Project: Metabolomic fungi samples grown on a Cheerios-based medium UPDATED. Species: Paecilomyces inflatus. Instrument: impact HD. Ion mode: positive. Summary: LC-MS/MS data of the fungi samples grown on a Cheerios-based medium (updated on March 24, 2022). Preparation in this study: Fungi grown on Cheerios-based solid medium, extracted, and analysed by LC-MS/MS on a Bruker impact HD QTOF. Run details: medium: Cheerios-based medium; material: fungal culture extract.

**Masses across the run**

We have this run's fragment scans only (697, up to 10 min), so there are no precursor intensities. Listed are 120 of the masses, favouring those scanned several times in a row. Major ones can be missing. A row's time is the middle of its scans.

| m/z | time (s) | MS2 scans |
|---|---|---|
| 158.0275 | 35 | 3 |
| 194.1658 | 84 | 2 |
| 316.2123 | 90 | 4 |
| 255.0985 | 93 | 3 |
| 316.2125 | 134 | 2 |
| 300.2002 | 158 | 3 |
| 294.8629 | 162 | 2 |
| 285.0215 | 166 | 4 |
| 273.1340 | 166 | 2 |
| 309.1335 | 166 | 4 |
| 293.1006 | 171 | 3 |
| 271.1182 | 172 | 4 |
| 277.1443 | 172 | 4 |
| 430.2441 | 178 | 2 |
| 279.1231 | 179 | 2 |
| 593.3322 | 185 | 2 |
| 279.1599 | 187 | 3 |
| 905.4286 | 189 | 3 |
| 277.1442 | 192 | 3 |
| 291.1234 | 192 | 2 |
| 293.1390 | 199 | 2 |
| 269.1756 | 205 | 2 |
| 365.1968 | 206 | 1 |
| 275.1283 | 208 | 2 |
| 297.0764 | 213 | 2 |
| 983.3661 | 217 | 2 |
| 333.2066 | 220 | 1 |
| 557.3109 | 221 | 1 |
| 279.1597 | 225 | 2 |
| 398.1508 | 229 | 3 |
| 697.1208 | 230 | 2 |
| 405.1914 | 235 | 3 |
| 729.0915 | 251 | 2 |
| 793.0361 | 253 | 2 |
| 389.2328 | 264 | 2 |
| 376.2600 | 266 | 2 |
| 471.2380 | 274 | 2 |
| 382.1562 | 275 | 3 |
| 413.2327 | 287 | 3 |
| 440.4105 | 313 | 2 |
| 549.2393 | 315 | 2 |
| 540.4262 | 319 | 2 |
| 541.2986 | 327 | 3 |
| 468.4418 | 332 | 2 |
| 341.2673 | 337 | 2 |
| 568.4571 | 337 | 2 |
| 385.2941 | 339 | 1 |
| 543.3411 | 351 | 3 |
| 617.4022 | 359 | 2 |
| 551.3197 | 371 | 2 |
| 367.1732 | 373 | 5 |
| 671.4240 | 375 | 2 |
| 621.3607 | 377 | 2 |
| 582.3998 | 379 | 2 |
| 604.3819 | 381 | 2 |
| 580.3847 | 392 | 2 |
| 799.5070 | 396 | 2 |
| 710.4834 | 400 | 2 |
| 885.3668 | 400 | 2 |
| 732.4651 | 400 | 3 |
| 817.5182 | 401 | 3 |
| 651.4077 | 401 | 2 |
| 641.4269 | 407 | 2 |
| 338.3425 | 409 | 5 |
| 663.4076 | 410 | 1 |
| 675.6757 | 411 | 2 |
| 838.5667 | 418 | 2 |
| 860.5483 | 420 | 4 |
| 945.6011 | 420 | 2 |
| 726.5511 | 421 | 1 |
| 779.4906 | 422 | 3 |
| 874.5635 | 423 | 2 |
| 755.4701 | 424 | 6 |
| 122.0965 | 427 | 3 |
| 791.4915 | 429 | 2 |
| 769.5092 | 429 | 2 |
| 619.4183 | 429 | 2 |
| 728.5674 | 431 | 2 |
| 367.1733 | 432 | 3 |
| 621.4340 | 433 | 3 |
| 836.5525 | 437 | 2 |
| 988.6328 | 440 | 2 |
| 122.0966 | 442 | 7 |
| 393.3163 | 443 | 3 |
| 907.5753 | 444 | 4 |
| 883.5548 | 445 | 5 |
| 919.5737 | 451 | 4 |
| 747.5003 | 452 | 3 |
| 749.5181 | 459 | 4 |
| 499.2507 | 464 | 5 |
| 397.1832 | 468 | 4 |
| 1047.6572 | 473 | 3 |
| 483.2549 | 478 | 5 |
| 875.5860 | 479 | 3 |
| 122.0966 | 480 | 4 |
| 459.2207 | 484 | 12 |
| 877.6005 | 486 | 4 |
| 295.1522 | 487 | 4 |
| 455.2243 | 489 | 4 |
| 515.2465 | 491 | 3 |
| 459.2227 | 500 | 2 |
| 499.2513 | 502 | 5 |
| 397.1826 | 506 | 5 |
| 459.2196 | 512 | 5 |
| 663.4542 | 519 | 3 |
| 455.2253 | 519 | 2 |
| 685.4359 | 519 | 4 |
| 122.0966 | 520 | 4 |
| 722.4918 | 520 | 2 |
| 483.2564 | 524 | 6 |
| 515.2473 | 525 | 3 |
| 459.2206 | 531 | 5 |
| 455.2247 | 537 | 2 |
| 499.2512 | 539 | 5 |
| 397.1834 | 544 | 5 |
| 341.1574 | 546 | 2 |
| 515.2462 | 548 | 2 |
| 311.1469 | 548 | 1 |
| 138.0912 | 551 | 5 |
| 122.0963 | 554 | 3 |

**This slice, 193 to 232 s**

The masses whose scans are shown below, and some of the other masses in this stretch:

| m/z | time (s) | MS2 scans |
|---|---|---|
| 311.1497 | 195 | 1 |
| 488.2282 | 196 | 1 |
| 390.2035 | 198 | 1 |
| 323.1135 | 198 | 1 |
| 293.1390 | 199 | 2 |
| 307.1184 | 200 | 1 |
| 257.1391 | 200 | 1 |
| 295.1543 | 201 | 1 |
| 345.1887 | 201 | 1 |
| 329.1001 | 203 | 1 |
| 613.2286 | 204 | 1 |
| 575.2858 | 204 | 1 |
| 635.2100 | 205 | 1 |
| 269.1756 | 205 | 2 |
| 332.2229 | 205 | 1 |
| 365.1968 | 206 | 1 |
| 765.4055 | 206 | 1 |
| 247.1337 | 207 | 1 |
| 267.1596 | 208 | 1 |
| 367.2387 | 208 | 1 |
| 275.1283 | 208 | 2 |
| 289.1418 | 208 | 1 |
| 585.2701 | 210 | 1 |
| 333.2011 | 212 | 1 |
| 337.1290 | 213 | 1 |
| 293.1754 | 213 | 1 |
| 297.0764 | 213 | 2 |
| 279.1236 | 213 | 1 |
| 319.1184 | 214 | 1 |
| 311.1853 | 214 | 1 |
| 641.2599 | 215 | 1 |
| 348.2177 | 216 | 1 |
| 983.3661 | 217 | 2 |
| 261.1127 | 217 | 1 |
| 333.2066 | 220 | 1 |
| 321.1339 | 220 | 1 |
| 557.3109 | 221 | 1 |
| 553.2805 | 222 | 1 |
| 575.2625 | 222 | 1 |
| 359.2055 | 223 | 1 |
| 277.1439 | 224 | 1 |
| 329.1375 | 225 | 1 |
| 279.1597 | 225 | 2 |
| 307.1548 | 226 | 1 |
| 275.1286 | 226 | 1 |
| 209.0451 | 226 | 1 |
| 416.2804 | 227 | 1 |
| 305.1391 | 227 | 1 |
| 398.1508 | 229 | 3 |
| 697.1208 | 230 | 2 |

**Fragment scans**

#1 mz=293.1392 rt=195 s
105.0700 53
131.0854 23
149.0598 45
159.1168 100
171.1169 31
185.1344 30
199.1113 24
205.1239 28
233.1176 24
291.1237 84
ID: Ion C16H21O5+, likely [M+H]+ of C16H20O5; structure open.
Fragment ions: 233.1176 C14H17O3+ (C2H4O2 lost); 199.1113 C14H15O+ (C2H6O4 lost); 171.1169 C13H15+ (C3H6O5 lost); 159.1168 C12H15+ (C4H6O5 lost); 149.0598 C9H9O2+ (C7H12O3 lost); 131.0854 C10H11+ (C6H10O5 lost); 105.0700 C8H9+ (C8H12O5 lost)
Chance of each structure for C16H20O5 [M+H]+: COC(=O)C1(C)CCCC2(C)C3=C(CCC12)C(=O)OC3=O, p=0.45; Botryosphaerin G, CC12CCCC3(C)C1C(OC2=O)C1OC12COC(=O)CC32, p=0.03; other, p=0.52

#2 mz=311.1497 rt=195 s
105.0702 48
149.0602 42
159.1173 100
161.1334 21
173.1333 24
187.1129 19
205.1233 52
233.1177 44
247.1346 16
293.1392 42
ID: Ion C16H23O6+, likely [M+H]+ of C16H22O6; structure open.
Fragment ions: 293.1392 C16H21O5+ (H2O lost); 233.1177 C14H17O3+ (C2H6O3 lost); 205.1233 C13H17O2+ (C3H6O4 lost); 187.1129 C13H15O+ (C3H8O5 lost); 173.1333 C13H17+ (C3H6O6 lost); 161.1334 C12H17+ (C4H6O6 lost); 159.1173 C12H15+ (C4H8O6 lost); 149.0602 C9H9O2+ (C7H14O4 lost); 105.0702 C8H9+

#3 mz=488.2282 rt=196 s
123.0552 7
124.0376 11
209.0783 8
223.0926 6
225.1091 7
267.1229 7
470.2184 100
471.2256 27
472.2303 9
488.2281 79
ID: Losses from the precursor: H2O to 470.2184. Fragments with one fitting formula: 123.0552 C6H7N2O+.

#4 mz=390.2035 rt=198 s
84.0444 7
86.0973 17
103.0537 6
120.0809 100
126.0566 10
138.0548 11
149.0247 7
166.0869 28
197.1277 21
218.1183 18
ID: Ion C20H28N3O5+, likely [M+H]+ of C20H27N3O5; structure open.
Fragment ions: 218.1183 C13H16NO2+ (C7H12N2O3 lost); 166.0869 C9H12NO2+; 138.0548 C7H8NO2+; 120.0809 C8H10N+; 103.0537 C8H7+; 86.0973 C5H12N+; 84.0444 C4H6NO+

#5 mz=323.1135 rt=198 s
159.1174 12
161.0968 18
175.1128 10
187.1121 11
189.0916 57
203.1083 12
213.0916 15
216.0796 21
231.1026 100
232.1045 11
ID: Tentative composition C16H19O7+.
Fragment ions: 231.1026 C14H15O3+ (C2H4O4 lost); 216.0796 C13H12O3+•; 213.0916 C14H13O2+ (C2H6O5 lost); 189.0916 C12H13O2+ (C4H6O5 lost); 187.1121 C13H15O+ (C3H4O6 lost); 175.1128 C12H15O+ (C4H4O6 lost); 161.0968 C11H13O+ (C5H6O6 lost); 159.1174 C12H15+ (C4H4O7 lost)
Chance of each structure for C16H18O7 [M+H]+: Oidiolactone G, CC12CCC(O)C3(C)C(=O)OC(C13)C1OC13C2=CC(=O)OC3O, p=0.20; COC12C(=O)OCC1(C)C1=CC(=O)C(C)C13CC2OC(=O)C3O, p=0.04; other, p=0.76

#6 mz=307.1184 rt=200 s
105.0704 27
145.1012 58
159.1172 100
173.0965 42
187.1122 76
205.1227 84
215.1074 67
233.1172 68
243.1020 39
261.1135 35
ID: Ion formula C16H19O6+; adduct and structure open.
Fragment ions: 261.1135 C15H17O4+ (CH2O2 lost); 243.1020 C15H15O3+ (CH2O2 + H2O lost); 233.1172 C14H17O3+ (C2H2O3 lost); 215.1074 C14H15O2+ (C2H4O4 lost); 205.1227 C13H17O2+ (C3H2O4 lost); 187.1122 C13H15O+ (C3H4O5 lost); 173.0965 C12H13O+ (C4H6O5 lost); 159.1172 C12H15+ (C4H4O6 lost); 145.1012 C11H13+ (C5H6O6 lost); 105.0704 C8H9+

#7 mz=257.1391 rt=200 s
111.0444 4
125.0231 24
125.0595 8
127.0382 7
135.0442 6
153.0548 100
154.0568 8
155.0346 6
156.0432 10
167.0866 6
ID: Ion C13H21O5+, likely [M+H]+ of C13H20O5; structure open.
Fragment ions: 167.0866 C13H11+; 155.0346 C7H7O4+ (C6H14O lost); 153.0548 C8H9O3+ (C5H12O2 lost); 135.0442 C8H7O2+; 125.0595 C7H9O2+ (C6H12O3 lost); 125.0231 C6H5O3+ (C7H16O2 lost); 111.0444 C6H7O2+ (C7H14O3 lost)
Chance of each structure for C13H20O5 [M+H]+: Nodulisporipyrone B, CCCCCC(O)C(O)c1cc(OC)cc(=O)o1, p=0.12; CCCCC(O)CC(O)c1cc(OC)cc(=O)o1 (in silico), p=0.12; Xylapyrone B, COc1cc(C(O)CCCCC(C)O)oc(=O)c1, p=0.08; other, p=0.68

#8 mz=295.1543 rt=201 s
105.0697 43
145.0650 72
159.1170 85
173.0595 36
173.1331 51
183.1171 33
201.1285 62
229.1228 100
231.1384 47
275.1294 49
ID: Ion C16H23O5+, likely [M+H]+ of C16H22O5; structure open.
Fragment ions: 231.1384 C15H19O2+ (CH2O2 + H2O lost); 229.1228 C15H17O2+; 201.1285 C14H17O+ (C2H6O4 lost); 183.1171 C14H15+; 173.1331 C13H17+ (C3H6O5 lost); 159.1170 C12H15+ (C4H8O5 lost); 145.0650 C10H9O+ (C6H14O4 lost); 105.0697 C8H9+ (C8H14O5 lost)
Chance of each structure for C16H22O5 [M+H]+: Oidiolactone F, CC1(C(=O)O)CCCC2(C)C1CC=C1COC(=O)CC12O, p=0.07; Oidiolactone e, CC1(C(=O)O)CCCC2(C)C3CC(=O)OCC3(O)C=CC12, p=0.05; other, p=0.88

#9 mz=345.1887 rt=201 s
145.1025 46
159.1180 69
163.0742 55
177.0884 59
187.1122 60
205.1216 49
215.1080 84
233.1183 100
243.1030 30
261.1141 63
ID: Tentative composition C15H30NaO7+. The call may need more than this one scan.

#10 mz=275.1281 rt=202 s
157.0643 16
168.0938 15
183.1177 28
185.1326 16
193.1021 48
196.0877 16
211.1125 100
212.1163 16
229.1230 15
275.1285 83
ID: Ion formula C16H19O4+; adduct and structure open.
Fragment ions: 275.1285 precursor; 229.1230 C15H17O2+ (CH2O2 lost); 211.1125 C15H15O+ (CH2O2 + H2O lost); 196.0877 C14H12O+•; 193.1021 C15H13+; 185.1326 C14H17+ (C2H2O4 lost); 183.1177 C14H15+ (C2H4O4 lost); 168.0938 C13H12+•; 157.0643 C11H9O+ (C5H10O3 lost)

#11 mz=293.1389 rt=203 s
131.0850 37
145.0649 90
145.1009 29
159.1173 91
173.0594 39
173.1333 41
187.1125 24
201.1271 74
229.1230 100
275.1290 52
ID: Comes out with scan 2, and together they fit one molecule, C16H22O6, as [M+H]+ there and [M+H-H2O]+ here. The ion is then C16H21O5+.
Fragment ions: 275.1290 C16H19O4+ (H2O lost); 229.1230 C15H17O2+ (CH2O2 + H2O lost); 201.1271 C14H17O+ (C2H4O4 lost); 187.1125 C13H15O+ (C3H6O4 lost); 173.1333 C13H17+ (C3H4O5 lost); 173.0594 C11H9O2+ (C5H12O3 lost); 159.1173 C12H15+ (C4H6O5 lost); 145.1009 C11H13+ (C5H8O5 lost); 145.0649 C10H9O+ (C6H12O4 lost); 131.0850 C10H11+ (C6H10O5 lost)
Chance of each structure for C16H20O5 [M+H]+: CC12CCCC3(C)C1C(C=C1COC(=O)CC13O)OC2=O, p=0.07; CC1(C(=O)O)CCCC2(C)C3=CC(=O)OCC34OC4CC12, p=0.04; Botryosphaerin G, CC12CCCC3(C)C1C(OC2=O)C1OC12COC(=O)CC32, p=0.03; other, p=0.86

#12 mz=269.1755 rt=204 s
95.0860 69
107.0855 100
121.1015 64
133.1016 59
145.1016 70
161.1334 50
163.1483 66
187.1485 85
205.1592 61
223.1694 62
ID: Ion formula C15H25O4+; adduct and structure open.
Fragment ions: 223.1694 C14H23O2+ (CH2O2 lost); 205.1592 C14H21O+ (CH2O2 + H2O lost); 187.1485 C14H19+; 163.1483 C12H19+ (C3H6O4 lost); 161.1334 C12H17+ (C3H8O4 lost); 145.1016 C11H13+; 133.1016 C10H13+ (C5H12O4 lost); 121.1015 C9H13+ (C6H12O4 lost); 107.0855 C8H11+ (C7H14O4 lost); 95.0860 C7H11+ (C8H14O4 lost)

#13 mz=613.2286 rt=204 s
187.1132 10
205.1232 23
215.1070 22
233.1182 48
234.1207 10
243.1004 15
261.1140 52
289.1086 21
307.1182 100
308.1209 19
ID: Tentative composition C32H37O12+.
Fragment ions: 307.1182 C16H19O6+; 289.1086 C16H17O5+; 233.1182 C14H17O3+; 215.1070 C14H15O2+; 205.1232 C13H17O2+

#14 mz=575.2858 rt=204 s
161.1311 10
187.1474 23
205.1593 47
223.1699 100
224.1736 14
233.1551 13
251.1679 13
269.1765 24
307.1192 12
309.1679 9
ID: No confident match or formula.

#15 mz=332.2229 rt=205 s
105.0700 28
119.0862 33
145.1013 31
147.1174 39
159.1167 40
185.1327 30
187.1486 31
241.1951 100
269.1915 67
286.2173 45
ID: Ion formula C20H30NO3+; adduct and structure open.
Fragment ions: 286.2173 C19H28NO+ (CH2O2 lost); 269.1915 C19H25O+ (CH5NO2 lost); 241.1951 C18H25+ (C2H5NO3 lost); 187.1486 C14H19+ (C6H11NO3 lost); 185.1327 C14H17+ (C6H13NO3 lost); 159.1167 C12H15+ (C8H15NO3 lost); 147.1174 C11H15+ (C9H15NO3 lost); 145.1013 C11H13+ (C9H17NO3 lost); 119.0862 C9H11+; 105.0700 C8H9+

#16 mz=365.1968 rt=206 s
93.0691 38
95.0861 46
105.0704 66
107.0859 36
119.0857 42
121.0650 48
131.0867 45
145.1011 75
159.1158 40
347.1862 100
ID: Ion formula C20H29O6+; adduct and structure open.
Fragment ions: 347.1862 C20H27O5+ (H2O lost); 145.1011 C11H13+; 131.0867 C10H11+; 121.0650 C8H9O+; 119.0857 C9H11+; 107.0859 C8H11+; 105.0704 C8H9+; 95.0861 C7H11+; 93.0691 C7H9+

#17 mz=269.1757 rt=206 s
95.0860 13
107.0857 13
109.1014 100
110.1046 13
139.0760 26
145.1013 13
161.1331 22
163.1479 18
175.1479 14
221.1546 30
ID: Ion C15H25O4+, likely [M+H]+ of C15H24O4; structure open.
Fragment ions: 221.1546 C14H21O2+ (CH4O2 lost); 175.1479 C13H19+ (C2H6O4 lost); 163.1479 C12H19+ (C3H6O4 lost); 161.1331 C12H17+ (C3H8O4 lost); 145.1013 C11H13+; 139.0760 C8H11O2+ (C7H14O2 lost); 109.1014 C8H13+ (C7H12O4 lost); 107.0857 C8H11+ (C7H14O4 lost); 95.0860 C7H11+ (C8H14O4 lost)

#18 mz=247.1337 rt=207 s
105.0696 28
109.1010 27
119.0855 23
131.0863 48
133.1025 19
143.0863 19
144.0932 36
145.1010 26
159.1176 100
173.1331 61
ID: Ion formula C15H19O3+; adduct and structure open.
Fragment ions: 173.1331 C13H17+ (C2H2O3 lost); 159.1176 C12H15+ (C3H4O3 lost); 145.1010 C11H13+ (C4H6O3 lost); 144.0932 C11H12+•; 143.0863 C11H11+ (C4H8O3 lost); 131.0863 C10H11+ (C5H8O3 lost); 119.0855 C9H11+ (C6H8O3 lost); 109.1010 C8H13+ (C7H6O3 lost); 105.0696 C8H9+ (C7H10O3 lost)

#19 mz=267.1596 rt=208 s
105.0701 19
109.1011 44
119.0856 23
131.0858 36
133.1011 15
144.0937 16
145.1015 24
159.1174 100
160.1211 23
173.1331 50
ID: Ion C15H23O4+, likely [M+H]+ of C15H22O4; structure open.
Fragment ions: 173.1331 C13H17+ (C2H6O4 lost); 159.1174 C12H15+ (C3H8O4 lost); 145.1015 C11H13+ (C4H10O4 lost); 144.0937 C11H12+•; 133.1011 C10H13+ (C5H10O4 lost); 131.0858 C10H11+ (C5H12O4 lost); 119.0856 C9H11+ (C6H12O4 lost); 109.1011 C8H13+ (C7H10O4 lost); 105.0701 C8H9+ (C7H14O4 lost)

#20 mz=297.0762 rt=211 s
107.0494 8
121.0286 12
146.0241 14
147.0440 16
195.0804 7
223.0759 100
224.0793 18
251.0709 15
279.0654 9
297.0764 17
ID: Level 2: C17H12O5 | [M+H]+ | O1C(=O)C(c2ccc(O)cc2)C(=O)C1=Cc1ccc(O)cc1.
Fragment ions: 297.0764 precursor; 279.0654 C17H11O4+ (H2O lost); 251.0709 C16H11O3+ (CH2O2 lost); 223.0759 C15H11O2+ (C2H2O3 lost); 195.0804 C14H11O+ (C3H2O4 lost); 147.0440 C9H7O2+ coumaroyl acylium; 121.0286 C7H5O2+ (C10H8O3 lost); 107.0494 C7H7O+ (C10H6O4 lost)

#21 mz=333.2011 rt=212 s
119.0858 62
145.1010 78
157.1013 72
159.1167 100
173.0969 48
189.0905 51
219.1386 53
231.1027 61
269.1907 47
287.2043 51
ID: Fragments with one fitting formula: 159.1167 C12H15+, 157.1013 C12H13+, 145.1010 C11H13+, 119.0858 C9H11+.

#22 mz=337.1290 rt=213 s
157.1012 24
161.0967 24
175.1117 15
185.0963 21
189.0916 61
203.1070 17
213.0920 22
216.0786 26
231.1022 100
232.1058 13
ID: Ion C17H21O7+, likely [M+H]+ of C17H20O7; structure open.
Fragment ions: 231.1022 C14H15O3+ (C3H6O4 lost); 216.0786 C13H12O3+•; 213.0920 C14H13O2+ (C3H8O5 lost); 203.1070 C13H15O2+ (C4H6O5 lost); 189.0916 C12H13O2+ (C5H8O5 lost); 185.0963 C13H13O+ (C4H8O6 lost); 175.1117 C12H15O+ (C5H6O6 lost); 161.0967 C11H13O+ (C6H8O6 lost); 157.1012 C12H13+ (C5H8O7 lost)

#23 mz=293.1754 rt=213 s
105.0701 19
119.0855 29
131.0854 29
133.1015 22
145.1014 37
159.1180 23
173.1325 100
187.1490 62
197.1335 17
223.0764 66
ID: Ion C17H25O4+, likely [M+H]+ of C17H24O4; structure open.
Fragment ions: 197.1335 C15H17+; 187.1490 C14H19+ (C3H6O4 lost); 173.1325 C13H17+ (C4H8O4 lost); 159.1180 C12H15+ (C5H10O4 lost); 145.1014 C11H13+ (C6H12O4 lost); 133.1015 C10H13+ (C7H12O4 lost); 131.0854 C10H11+ (C7H14O4 lost); 119.0855 C9H11+ (C8H14O4 lost); 105.0701 C8H9+ (C9H16O4 lost)
Chance of each structure for C17H24O4 [M+H]+: COC(=O)C1(C)CCCC2(C)C3=C(CCC12)COC(=O)C3, p=0.18; COC(=O)CC1C(C)=CC2OC(=O)C3(C)CCCC1(C)C23, p=0.09; C=C1C=CC2C(C)(C(=O)O)CCCC2(C)C1CC(=O)OC, p=0.05; other, p=0.68

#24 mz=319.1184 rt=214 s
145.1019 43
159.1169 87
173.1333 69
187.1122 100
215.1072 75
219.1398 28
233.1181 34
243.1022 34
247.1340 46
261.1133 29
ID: Ion C17H19O6+, likely [M+H]+ of C17H18O6; structure open.
Fragment ions: 261.1133 C15H17O4+ (C2H2O2 lost); 247.1340 C15H19O3+ (C2O3 lost); 243.1022 C15H15O3+ (C2H4O3 lost); 233.1181 C14H17O3+ (C3H2O3 lost); 215.1072 C14H15O2+ (C3H4O4 lost); 187.1122 C13H15O+ (C4H4O5 lost); 173.1333 C13H17+ (C4H2O6 lost); 159.1169 C12H15+ (C5H4O6 lost); 145.1019 C11H13+ (C6H6O6 lost)

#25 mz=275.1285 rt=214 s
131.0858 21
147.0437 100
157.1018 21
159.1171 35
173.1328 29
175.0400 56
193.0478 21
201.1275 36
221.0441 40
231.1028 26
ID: Ion formula C16H19O4+; adduct and structure open.
Fragment ions: 231.1028 C14H15O3+ (C2H4O lost); 201.1275 C14H17O+ (C2H2O3 lost); 175.0400 C10H7O3+ (C6H12O lost); 173.1328 C13H17+ (C3H2O4 lost); 159.1171 C12H15+ (C4H4O4 lost); 157.1018 C12H13+ (C4H6O4 lost); 147.0437 C9H7O2+ (C7H12O2 lost); 131.0858 C10H11+ (C6H8O4 lost)

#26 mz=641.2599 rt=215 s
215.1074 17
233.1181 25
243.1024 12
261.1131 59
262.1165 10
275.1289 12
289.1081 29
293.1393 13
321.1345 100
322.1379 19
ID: Tentative composition C34H41O12+.
Fragment ions: 321.1345 C17H21O6+; 293.1393 C16H21O5+; 289.1081 C16H17O5+; 275.1289 C16H19O4+; 261.1131 C15H17O4+; 243.1024 C15H15O3+; 233.1181 C14H17O3+; 215.1074 C14H15O2+

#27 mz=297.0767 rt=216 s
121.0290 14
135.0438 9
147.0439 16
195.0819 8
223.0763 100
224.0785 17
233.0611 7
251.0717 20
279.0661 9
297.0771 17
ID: Level 3: C17H12O5 | [M+H]+ | O=C1OC(=Cc2ccc(O)cc2)C(=O)C1c1ccc(O)cc1 or isomer.
Fragment ions: 297.0771 precursor; 279.0661 C17H11O4+ (H2O lost); 251.0717 C16H11O3+ (CH2O2 lost); 233.0611 C16H9O2+ (CH2O2 + H2O lost); 223.0763 C15H11O2+ (C2H2O3 lost); 147.0439 C9H7O2+ (C8H6O3 lost); 135.0438 C8H7O2+ (C9H6O3 lost); 121.0290 C7H5O2+ (C10H8O3 lost)

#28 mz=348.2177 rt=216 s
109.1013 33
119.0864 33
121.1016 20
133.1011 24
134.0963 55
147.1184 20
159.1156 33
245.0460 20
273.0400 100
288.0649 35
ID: Ion C20H30NO4+, likely [M+H]+ of C20H29NO4; structure open.

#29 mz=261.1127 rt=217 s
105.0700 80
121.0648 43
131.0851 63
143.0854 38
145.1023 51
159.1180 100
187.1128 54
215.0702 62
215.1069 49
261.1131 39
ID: Ion C15H17O4+, likely [M+H]+ of C15H16O4; structure open.
Fragment ions: 261.1131 precursor; 215.1069 C14H15O2+ (CH2O2 lost); 215.0702 C13H11O3+ (C2H6O lost); 187.1128 C13H15O+ (C2H2O3 lost); 159.1180 C12H15+ (C3H2O4 lost); 145.1023 C11H13+ (C4H4O4 lost); 143.0854 C11H11+ (C4H6O4 lost); 131.0851 C10H11+ (C5H6O4 lost); 121.0648 C8H9O+ (C7H8O3 lost); 105.0700 C8H9+ (C7H8O4 lost)

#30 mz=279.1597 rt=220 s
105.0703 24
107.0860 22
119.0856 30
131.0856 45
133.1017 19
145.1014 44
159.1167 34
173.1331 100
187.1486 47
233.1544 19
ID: Ion formula C16H23O4+; adduct and structure open.
Fragment ions: 233.1544 C15H21O2+ (CH2O2 lost); 187.1486 C14H19+ (C2H4O4 lost); 173.1331 C13H17+ (C3H6O4 lost); 159.1167 C12H15+ (C4H8O4 lost); 145.1014 C11H13+ (C5H10O4 lost); 133.1017 C10H13+ (C6H10O4 lost); 131.0856 C10H11+ (C6H12O4 lost); 119.0856 C9H11+ (C7H12O4 lost); 107.0860 C8H11+ (C8H12O4 lost); 105.0703 C8H9+ (C8H14O4 lost)

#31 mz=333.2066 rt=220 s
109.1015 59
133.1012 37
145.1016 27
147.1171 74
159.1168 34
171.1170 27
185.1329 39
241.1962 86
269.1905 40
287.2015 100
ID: Ion C20H29O4+, likely [M+H]+ of C20H28O4; structure open.
Fragment ions: 287.2015 C19H27O2+ (CH2O2 lost); 269.1905 C19H25O+ (CH2O2 + H2O lost); 241.1962 C18H25+ (C2H4O4 lost); 185.1329 C14H17+ (C6H12O4 lost); 171.1170 C13H15+ (C7H14O4 lost); 159.1168 C12H15+ (C8H14O4 lost); 147.1171 C11H15+ (C9H14O4 lost); 145.1016 C11H13+ (C9H16O4 lost); 133.1012 C10H13+; 109.1015 C8H13+
Chance of each structure for C20H28O4 [M+H]+: pinusolidic acid, C=C1CCC2C(C)(C(=O)O)CCCC2(C)C1CCC1=CCOC1=O, p=0.11; other, p=0.89

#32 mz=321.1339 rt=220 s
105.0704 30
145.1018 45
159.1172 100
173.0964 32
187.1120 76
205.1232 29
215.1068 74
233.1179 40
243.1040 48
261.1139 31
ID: Ion C17H21O6+, likely [M+H]+ of C17H20O6; structure open.
Fragment ions: 233.1179 C14H17O3+ (C3H4O3 lost); 215.1068 C14H15O2+ (C3H6O4 lost); 205.1232 C13H17O2+ (C4H4O4 lost); 187.1120 C13H15O+ (C4H6O5 lost); 173.0964 C12H13O+ (C5H8O5 lost); 159.1172 C12H15+ (C5H6O6 lost); 145.1018 C11H13+ (C6H8O6 lost); 105.0704 C8H9+

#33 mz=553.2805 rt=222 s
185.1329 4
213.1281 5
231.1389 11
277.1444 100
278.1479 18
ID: Ion formula C32H41O8+; adduct and structure open.
Fragment ions: 277.1444 C16H21O4+; 231.1389 C15H19O2+; 213.1281 C15H17O+; 185.1329 C14H17+

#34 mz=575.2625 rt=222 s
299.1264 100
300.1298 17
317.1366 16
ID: Tentative composition C32H40NaO8+.
Fragment ions: 317.1366 C16H22NaO5+; 299.1264 C16H20NaO4+

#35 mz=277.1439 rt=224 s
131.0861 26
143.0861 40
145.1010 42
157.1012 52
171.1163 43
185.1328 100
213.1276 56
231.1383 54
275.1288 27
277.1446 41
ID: Ion formula C16H21O4+; adduct and structure open.
Fragment ions: 277.1446 precursor; 231.1383 C15H19O2+ (CH2O2 lost); 213.1276 C15H17O+ (CH2O2 + H2O lost); 185.1328 C14H17+ (C2H4O4 lost); 171.1163 C13H15+ (C3H6O4 lost); 157.1012 C12H13+ (C4H8O4 lost); 145.1010 C11H13+ (C5H8O4 lost); 143.0861 C11H11+ (C5H10O4 lost); 131.0861 C10H11+ (C6H10O4 lost)

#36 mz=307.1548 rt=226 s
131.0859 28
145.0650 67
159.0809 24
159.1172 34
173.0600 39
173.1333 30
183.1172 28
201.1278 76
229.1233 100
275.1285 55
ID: Ion C17H23O5+, likely [M+H]+ of C17H22O5; structure open.
Fragment ions: 275.1285 C16H19O4+ (CH4O lost); 229.1233 C15H17O2+ (C2H6O3 lost); 201.1278 C14H17O+ (C3H6O4 lost); 183.1172 C14H15+ (C3H8O5 lost); 173.1333 C13H17+ (C4H6O5 lost); 173.0600 C11H9O2+ (C6H14O3 lost); 159.1172 C12H15+ (C5H8O5 lost); 159.0809 C11H11O+ (C6H12O4 lost); 145.0650 C10H9O+ (C7H14O4 lost); 131.0859 C10H11+ (C7H12O5 lost)

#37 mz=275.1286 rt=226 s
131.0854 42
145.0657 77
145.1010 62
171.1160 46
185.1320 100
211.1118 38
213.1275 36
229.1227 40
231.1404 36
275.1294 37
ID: Ion formula C16H19O4+; adduct and structure open.
Fragment ions: 275.1294 precursor; 229.1227 C15H17O2+ (CH2O2 lost); 213.1275 C15H17O+ (CH2O3 lost); 211.1118 C15H15O+ (CH2O2 + H2O lost); 185.1320 C14H17+ (C2H2O4 lost); 145.1010 C11H13+ (C5H6O4 lost); 145.0657 C10H9O+ (C6H10O3 lost); 131.0854 C10H11+ (C6H8O4 lost)

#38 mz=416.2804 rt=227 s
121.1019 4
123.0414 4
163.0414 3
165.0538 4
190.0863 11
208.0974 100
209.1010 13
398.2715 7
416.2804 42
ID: Ion C25H38NO4+, likely [M+H]+ of C25H37NO4; structure open.
Fragment ions: 416.2804 precursor; 208.0974 C11H14NO3+; 190.0863 C11H12NO2+; 121.1019 C9H13+
Chance of each structure for C25H37NO4 [M+H]+: CC=C(C)C(O)C(C)C=C(C)CC=CC(C)=CCc1nc(OC)c(OC)c(O)c1C, p=0.15; Piericidin-A1-CD, CC=C(C)C(O)C(C)C=C(C)C=CCC(C)=CCc1[nH]c(OC)c(OC)c(=O)c1C, p=0.08; COc1[nH]c(CC=C(C)CC=CC(C)=CC(C)C=C(C)C(C)O)c(C)c(=O)c1OC, p=0.05; other, p=0.72

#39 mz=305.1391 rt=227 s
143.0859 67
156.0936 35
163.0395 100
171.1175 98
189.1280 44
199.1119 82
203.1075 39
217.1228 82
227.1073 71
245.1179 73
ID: Ion formula C17H21O5+; adduct and structure open.
Fragment ions: 245.1179 C15H17O3+ (C2H4O2 lost); 227.1073 C15H15O2+ (C2H6O3 lost); 217.1228 C14H17O2+ (C3H4O3 lost); 203.1075 C13H15O2+ (C4H6O3 lost); 199.1119 C14H15O+ (C3H6O4 lost); 189.1280 C13H17O+ (C4H4O4 lost); 171.1175 C13H15+ (C4H6O5 lost); 163.0395 C9H7O3+ (C8H14O2 lost); 156.0936 C12H12+•; 143.0859 C11H11+ (C6H10O5 lost)

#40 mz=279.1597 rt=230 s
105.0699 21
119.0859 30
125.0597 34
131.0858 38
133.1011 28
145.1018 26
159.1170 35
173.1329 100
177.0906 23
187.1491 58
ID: Ion C16H23O4+, likely [M+H]+ of C16H22O4; structure open.
Fragment ions: 187.1491 C14H19+ (C2H4O4 lost); 177.0906 C11H13O2+ (C5H10O2 lost); 173.1329 C13H17+ (C3H6O4 lost); 159.1170 C12H15+ (C4H8O4 lost); 145.1018 C11H13+ (C5H10O4 lost); 133.1011 C10H13+ (C6H10O4 lost); 131.0858 C10H11+ (C6H12O4 lost); 125.0597 C7H9O2+ (C9H14O2 lost); 119.0859 C9H11+ (C7H12O4 lost); 105.0699 C8H9+ (C8H14O4 lost)

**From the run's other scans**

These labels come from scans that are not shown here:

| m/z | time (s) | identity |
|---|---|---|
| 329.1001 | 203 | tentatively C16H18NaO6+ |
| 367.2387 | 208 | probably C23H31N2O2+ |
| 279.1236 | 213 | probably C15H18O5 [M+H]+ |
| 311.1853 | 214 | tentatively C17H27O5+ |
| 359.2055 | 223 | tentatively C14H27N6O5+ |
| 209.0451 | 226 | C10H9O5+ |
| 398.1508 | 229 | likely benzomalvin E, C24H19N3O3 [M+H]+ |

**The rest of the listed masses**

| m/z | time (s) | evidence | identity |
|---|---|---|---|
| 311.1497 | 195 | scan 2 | probably C16H22O6 [M+H]+ |
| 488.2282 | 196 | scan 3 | no label |
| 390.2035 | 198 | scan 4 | probably C20H27N3O5 [M+H]+ |
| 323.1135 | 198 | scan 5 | tentatively C16H19O7+ |
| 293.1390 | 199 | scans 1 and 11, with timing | probably [M+H-H2O]+ of the molecule that gives 311.1497 (C16H22O6) |
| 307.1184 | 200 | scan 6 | C16H19O6+ |
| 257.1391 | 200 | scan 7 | probably C13H20O5 [M+H]+ |
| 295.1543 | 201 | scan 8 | probably C16H22O5 [M+H]+ |
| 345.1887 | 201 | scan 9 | tentatively C15H30NaO7+ |
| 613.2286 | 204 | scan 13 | tentatively C32H37O12+ |
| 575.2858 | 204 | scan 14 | no label |
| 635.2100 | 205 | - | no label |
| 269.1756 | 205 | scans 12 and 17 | probably C15H24O4 [M+H]+ |
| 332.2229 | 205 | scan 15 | C20H30NO3+ |
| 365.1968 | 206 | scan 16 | C20H29O6+ |
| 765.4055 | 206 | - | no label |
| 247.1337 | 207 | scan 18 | C15H19O3+ |
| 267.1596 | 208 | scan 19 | probably C15H22O4 [M+H]+ |
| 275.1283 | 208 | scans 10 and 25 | C16H19O4+ |
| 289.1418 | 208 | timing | probably [M+Na]+ of the molecule that gives 267.1596 (C15H22O4) |
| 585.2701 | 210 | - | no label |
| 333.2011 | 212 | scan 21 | no label |
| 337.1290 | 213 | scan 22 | probably C17H20O7 [M+H]+ |
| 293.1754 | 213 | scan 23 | probably C17H24O4 [M+H]+ |
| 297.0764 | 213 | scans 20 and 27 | putatively O=C1OC(=Cc2ccc(O)cc2)C(=O)C1c1ccc(O)cc1, C17H12O5 [M+H]+ |
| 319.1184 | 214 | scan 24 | probably C17H18O6 [M+H]+ |
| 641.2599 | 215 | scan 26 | tentatively C34H41O12+ |
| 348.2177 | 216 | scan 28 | probably C20H29NO4 [M+H]+ |
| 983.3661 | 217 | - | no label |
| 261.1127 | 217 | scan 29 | probably C15H16O4 [M+H]+ |
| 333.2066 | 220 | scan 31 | probably C20H28O4 [M+H]+ |
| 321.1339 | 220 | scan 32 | probably C17H20O6 [M+H]+ |
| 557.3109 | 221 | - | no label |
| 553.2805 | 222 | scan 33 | C32H41O8+ |
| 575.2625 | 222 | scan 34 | tentatively C32H40NaO8+ |
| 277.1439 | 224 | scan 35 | C16H21O4+ |
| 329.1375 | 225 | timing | probably [M+Na]+ of the molecule that gives 307.1548 (C17H22O5) |
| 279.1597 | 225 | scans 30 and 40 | probably C16H22O4 [M+H]+ |
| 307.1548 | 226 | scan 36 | probably C17H22O5 [M+H]+ |
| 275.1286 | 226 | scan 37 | C16H19O4+ |
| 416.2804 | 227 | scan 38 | probably C25H37NO4 [M+H]+ |
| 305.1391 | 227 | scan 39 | C17H21O5+ |
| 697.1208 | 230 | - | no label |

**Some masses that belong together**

- At 195 s, 2 masses probably come from one molecule, C16H22O6: 311.1497 [M+H]+ and 293.1390 [M+H-H2O]+.
- At 208 s, 2 masses probably come from one molecule, C15H22O4: 267.1596 [M+H]+ and 289.1418 [M+Na]+.
- At 226 s, 2 masses probably come from one molecule, C17H22O5: 307.1548 [M+H]+ and 329.1375 [M+Na]+.